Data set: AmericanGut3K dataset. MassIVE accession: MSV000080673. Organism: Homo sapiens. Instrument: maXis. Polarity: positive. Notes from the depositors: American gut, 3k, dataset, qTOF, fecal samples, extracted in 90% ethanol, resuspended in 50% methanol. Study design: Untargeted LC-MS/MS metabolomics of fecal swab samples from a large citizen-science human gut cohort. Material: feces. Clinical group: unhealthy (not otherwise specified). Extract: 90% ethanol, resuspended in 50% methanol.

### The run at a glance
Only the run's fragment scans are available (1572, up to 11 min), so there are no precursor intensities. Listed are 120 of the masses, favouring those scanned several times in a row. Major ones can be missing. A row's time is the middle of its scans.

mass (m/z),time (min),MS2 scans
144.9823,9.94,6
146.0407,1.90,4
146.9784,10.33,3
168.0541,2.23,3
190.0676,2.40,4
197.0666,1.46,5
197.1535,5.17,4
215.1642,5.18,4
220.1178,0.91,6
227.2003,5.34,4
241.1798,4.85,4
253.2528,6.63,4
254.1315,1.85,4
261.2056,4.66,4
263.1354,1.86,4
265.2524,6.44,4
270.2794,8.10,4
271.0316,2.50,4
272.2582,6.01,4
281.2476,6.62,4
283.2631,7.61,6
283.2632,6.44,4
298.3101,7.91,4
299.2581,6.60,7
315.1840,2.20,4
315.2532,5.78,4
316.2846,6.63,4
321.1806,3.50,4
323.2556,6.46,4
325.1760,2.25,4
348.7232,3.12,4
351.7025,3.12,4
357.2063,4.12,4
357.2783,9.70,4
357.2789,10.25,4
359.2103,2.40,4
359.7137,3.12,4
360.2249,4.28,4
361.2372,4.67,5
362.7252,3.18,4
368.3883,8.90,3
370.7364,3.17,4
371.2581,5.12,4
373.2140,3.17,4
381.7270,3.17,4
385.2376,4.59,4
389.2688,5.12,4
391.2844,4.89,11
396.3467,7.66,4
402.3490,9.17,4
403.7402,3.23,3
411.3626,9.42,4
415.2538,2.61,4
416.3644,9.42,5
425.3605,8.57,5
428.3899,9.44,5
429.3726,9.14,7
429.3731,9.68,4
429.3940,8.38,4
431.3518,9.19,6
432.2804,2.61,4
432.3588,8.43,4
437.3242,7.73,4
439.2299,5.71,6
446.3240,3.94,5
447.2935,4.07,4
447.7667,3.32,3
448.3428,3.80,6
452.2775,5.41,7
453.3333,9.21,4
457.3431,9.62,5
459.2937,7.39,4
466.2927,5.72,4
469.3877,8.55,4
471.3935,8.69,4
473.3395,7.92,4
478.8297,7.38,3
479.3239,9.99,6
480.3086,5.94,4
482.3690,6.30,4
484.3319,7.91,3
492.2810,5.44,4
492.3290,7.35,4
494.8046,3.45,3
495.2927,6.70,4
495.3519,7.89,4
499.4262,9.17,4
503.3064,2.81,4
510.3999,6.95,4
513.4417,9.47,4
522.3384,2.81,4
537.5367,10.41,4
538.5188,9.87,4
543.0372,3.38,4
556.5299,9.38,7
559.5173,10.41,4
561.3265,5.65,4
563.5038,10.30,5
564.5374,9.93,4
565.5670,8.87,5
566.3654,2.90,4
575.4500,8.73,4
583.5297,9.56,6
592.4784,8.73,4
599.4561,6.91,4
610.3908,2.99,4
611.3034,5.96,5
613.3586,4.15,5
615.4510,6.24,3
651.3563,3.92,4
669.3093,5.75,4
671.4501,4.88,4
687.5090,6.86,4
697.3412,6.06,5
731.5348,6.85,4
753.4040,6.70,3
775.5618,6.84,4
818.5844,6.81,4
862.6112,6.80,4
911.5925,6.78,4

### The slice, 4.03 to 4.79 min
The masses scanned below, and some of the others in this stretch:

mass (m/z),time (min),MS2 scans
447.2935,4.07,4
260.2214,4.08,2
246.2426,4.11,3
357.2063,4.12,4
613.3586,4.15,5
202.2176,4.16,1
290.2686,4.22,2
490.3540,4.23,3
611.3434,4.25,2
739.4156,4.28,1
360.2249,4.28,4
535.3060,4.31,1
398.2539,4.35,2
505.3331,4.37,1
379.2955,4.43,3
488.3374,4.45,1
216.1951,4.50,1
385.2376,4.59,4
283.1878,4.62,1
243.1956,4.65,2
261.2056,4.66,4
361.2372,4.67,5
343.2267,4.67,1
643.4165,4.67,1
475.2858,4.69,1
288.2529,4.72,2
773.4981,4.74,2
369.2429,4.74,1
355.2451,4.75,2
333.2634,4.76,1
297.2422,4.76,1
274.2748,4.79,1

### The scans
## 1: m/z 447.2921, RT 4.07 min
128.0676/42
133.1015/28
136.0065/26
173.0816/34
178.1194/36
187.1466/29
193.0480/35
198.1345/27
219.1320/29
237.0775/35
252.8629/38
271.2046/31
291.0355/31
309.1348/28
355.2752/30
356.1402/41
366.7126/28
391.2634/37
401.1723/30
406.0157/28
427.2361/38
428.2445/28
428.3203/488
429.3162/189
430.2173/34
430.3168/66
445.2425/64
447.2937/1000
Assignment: Best ion formula, uncertain: C21H44NaO8+. Another ion of the same compound would help confirm this.

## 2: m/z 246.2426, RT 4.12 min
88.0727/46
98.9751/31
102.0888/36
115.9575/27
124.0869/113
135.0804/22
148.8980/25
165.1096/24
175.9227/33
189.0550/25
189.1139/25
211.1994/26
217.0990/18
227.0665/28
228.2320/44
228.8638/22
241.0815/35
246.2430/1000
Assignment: Losses from the precursor: H2O to 228.2320. Best ion formula, uncertain: C14H32NO2+.

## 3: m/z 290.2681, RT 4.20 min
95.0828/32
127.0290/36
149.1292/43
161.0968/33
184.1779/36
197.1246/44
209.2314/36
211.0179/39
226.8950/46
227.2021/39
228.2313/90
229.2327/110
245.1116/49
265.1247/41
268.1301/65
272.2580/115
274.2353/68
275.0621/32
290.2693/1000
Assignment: Best ion formula, uncertain: C16H36NO3+. This scan alone may not settle the call.

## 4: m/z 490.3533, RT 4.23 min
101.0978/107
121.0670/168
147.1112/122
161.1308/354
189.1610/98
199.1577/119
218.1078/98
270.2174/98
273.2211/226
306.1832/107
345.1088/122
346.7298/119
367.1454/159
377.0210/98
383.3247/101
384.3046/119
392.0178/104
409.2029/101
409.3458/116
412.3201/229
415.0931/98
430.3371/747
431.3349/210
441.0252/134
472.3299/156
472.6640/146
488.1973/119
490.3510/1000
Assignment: Best ion formula, uncertain: C29H48NO5+. Much of the strong signal is not assigned to this ion.

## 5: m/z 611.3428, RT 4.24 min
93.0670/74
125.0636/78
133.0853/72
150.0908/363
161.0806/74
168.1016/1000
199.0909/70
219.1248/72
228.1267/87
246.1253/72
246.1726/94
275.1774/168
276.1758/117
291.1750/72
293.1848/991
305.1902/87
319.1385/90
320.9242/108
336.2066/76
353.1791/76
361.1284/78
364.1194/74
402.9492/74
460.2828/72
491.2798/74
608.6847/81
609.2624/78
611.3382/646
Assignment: Fragments with one fitting formula: 168.1016 C9H14NO2+, 161.0806 C7H13O4+, 150.0908 C9H12NO+, 133.0853 C6H13O3+.

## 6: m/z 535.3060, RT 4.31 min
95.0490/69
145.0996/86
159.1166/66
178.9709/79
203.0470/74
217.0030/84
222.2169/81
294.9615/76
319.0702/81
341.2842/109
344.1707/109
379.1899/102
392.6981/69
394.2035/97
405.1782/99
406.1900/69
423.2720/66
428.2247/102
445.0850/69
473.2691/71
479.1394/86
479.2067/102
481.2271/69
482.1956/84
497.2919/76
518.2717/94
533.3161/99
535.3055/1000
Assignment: Best ion formula, uncertain: C24H48NaO11+. Another ion of the same compound would help confirm this.

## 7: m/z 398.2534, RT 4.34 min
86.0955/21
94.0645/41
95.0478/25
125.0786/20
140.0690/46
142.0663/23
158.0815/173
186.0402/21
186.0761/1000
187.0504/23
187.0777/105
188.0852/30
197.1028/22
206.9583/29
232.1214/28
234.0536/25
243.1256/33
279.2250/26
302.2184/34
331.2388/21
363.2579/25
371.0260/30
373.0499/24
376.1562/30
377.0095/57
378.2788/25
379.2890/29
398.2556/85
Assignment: The ion is C21H36NO6+. (p = 0.91)

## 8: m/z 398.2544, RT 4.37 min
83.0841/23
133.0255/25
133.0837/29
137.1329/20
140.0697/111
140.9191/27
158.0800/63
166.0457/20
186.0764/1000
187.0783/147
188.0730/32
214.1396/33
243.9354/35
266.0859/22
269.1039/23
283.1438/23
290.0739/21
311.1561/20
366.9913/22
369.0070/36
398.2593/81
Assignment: Best ion formula, uncertain: C21H36NO6+. This scan alone may not settle the call. (p = 0.89)

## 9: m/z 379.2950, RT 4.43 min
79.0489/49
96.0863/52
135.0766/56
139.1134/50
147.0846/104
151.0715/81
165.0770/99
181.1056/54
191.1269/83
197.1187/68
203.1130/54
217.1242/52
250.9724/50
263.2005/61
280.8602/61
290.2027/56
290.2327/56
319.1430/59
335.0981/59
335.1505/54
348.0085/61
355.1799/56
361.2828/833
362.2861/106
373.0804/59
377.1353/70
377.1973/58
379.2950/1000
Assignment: Losses from the precursor: H2O to 361.2828. Best ion formula, uncertain: C22H39N2O3+. (p = 0.82)

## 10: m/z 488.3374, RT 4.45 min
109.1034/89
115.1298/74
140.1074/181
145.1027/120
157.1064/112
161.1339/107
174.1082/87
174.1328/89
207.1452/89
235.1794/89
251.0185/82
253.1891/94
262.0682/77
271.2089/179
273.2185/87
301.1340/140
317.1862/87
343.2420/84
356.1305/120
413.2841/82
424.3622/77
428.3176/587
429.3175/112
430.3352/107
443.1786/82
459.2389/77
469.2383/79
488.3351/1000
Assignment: Best ion formula, uncertain: C29H46NO5+.

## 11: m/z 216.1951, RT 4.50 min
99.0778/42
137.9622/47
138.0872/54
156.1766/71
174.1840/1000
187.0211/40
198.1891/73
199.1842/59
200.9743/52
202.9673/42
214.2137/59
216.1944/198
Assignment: Losses from the precursor: C2H2O to 174.1840. Likely formula C12H25NO2 ([M+H]+, ion C12H26NO2+). This scan alone may not settle the call. (p = 0.83)

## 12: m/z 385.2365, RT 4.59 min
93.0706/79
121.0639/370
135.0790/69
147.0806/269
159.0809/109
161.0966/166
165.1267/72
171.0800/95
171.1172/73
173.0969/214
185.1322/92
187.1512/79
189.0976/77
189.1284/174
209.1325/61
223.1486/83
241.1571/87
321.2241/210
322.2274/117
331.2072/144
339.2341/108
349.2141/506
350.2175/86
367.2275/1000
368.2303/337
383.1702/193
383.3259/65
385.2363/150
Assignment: Losses from the precursor: 2 H2O to 349.2141. The ion is C24H33O4+. This scan alone may not settle the call.

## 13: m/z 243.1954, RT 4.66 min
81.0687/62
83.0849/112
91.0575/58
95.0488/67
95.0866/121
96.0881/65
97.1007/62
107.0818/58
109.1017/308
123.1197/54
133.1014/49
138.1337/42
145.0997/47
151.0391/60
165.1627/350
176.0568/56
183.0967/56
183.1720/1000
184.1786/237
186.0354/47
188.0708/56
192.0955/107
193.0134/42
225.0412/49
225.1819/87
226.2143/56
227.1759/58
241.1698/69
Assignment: The ion is C14H27O3+. This scan alone may not settle the call. Much of the strong signal is not assigned to this ion.

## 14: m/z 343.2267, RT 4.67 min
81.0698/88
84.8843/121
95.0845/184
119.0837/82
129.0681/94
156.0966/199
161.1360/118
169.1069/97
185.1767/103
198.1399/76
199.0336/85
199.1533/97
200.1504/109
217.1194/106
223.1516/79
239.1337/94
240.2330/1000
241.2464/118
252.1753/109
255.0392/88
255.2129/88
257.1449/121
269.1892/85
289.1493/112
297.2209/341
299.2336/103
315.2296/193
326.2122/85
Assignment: Losses from the precursor: CH2O2 to 297.2209. Best ion formula, uncertain: C22H31O3+. Much of the strong signal is not assigned to this ion.

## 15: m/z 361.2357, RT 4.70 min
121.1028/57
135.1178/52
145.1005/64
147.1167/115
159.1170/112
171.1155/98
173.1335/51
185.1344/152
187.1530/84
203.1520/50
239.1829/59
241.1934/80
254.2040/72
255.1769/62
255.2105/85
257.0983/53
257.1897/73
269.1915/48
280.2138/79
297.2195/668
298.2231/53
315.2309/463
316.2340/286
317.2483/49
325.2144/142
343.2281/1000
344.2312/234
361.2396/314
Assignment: Losses from the precursor: 2 H2O to 325.2144, CH2O2 + H2O to 297.2195. The ion is C22H33O4+. This scan alone may not settle the call.

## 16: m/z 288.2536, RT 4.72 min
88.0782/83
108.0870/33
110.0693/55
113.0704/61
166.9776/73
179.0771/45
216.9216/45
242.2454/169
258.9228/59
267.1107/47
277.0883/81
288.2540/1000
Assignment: The ion is C16H34NO3+. This scan alone may not settle the call.

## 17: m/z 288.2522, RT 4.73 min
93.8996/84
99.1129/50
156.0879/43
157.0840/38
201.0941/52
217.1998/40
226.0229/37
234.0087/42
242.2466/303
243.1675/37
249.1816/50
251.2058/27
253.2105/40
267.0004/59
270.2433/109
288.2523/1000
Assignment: Losses from the precursor: CH2O2 to 242.2466. The ion is C16H34NO3+. This scan alone may not settle the call.

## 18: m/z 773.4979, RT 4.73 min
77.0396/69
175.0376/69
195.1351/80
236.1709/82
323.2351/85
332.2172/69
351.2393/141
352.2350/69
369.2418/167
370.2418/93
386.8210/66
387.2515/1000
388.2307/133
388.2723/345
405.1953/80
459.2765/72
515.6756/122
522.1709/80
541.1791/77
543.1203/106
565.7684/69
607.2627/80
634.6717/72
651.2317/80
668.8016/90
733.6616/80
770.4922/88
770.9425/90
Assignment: Best ion formula, uncertain: C48H69O8+. (p = 0.80)

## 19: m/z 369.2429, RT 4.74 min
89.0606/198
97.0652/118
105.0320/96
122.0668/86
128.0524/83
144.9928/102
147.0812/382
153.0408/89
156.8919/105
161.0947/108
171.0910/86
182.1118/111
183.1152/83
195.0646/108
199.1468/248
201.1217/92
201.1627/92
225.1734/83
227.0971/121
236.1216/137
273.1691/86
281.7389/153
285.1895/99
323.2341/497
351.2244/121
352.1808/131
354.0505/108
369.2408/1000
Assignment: The ion is C24H33O3+. This scan alone may not settle the call.

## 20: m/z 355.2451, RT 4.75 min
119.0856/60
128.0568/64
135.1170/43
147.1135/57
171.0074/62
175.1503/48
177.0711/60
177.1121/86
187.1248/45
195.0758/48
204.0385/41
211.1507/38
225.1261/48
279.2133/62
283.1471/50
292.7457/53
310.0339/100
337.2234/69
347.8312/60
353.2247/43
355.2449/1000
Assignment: Best ion formula, uncertain: C18H36NaO5+. Another ion of the same compound would help confirm this.

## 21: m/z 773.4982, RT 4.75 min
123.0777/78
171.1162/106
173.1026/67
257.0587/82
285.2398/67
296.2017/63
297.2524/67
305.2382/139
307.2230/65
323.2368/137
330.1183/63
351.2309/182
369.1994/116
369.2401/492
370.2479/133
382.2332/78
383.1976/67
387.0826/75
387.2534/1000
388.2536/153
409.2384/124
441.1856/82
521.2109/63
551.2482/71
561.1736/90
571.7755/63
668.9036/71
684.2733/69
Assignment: Best ion formula, uncertain: C48H69O8+.

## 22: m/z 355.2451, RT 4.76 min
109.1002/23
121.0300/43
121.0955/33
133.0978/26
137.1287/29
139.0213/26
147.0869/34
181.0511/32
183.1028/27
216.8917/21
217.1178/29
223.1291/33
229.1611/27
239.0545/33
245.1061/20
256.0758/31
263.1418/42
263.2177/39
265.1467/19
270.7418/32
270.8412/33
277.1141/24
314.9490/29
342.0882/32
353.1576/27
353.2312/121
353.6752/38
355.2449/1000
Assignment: Best ion formula, uncertain: C18H36NaO5+. Another ion of the same compound would help confirm this.

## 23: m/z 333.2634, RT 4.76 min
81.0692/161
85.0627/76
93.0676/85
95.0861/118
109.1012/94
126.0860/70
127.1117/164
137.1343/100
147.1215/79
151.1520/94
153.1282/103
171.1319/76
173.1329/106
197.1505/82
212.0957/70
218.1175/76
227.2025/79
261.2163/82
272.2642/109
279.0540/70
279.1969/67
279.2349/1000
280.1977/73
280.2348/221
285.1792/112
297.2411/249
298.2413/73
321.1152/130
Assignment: Losses from the precursor: 2 H2O to 297.2411. Likely formula C18H36O5 ([M+H]+, ion C18H37O5+).

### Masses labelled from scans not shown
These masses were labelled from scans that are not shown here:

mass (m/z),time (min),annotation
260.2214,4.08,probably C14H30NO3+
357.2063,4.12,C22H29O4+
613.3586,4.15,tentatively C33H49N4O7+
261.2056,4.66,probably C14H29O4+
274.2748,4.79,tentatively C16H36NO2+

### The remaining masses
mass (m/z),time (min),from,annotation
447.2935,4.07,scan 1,tentatively C21H44NaO8+
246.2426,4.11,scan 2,tentatively C14H32NO2+
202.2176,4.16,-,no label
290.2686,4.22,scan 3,tentatively C16H36NO3+
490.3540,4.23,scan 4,tentatively C29H48NO5+ (the spectrum may be mixed)
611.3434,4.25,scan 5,no label
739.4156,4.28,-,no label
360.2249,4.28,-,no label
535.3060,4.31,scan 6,tentatively C24H48NaO11+
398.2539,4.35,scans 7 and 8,C21H36NO6+
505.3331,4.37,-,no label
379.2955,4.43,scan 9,tentatively C22H39N2O3+
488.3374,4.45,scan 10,tentatively C29H46NO5+
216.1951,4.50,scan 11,probably C12H25NO2 [M+H]+
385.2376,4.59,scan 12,probably C24H33O4+
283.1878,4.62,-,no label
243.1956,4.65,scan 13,probably C14H27O3+ (the spectrum may be mixed)
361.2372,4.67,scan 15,probably C22H33O4+
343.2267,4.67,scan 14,tentatively C22H31O3+ (the spectrum may be mixed)
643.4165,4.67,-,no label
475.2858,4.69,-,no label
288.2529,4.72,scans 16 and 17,probably C16H34NO3+
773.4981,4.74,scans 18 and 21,tentatively C48H69O8+
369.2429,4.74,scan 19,probably C24H33O3+
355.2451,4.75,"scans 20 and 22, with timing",probably [M+Na]+ of the molecule that gives 333.2634 (C18H36O5)
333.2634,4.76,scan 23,probably C18H36O5 [M+H]+
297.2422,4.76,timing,probably [M+H-2H2O]+ of the molecule that gives 333.2634 (C18H36O5)

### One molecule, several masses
- At 4.76 min, 3 masses probably come from one molecule, C18H36O5: 333.2634 [M+H]+, 355.2451 [M+Na]+ and 297.2422 [M+H-2H2O]+.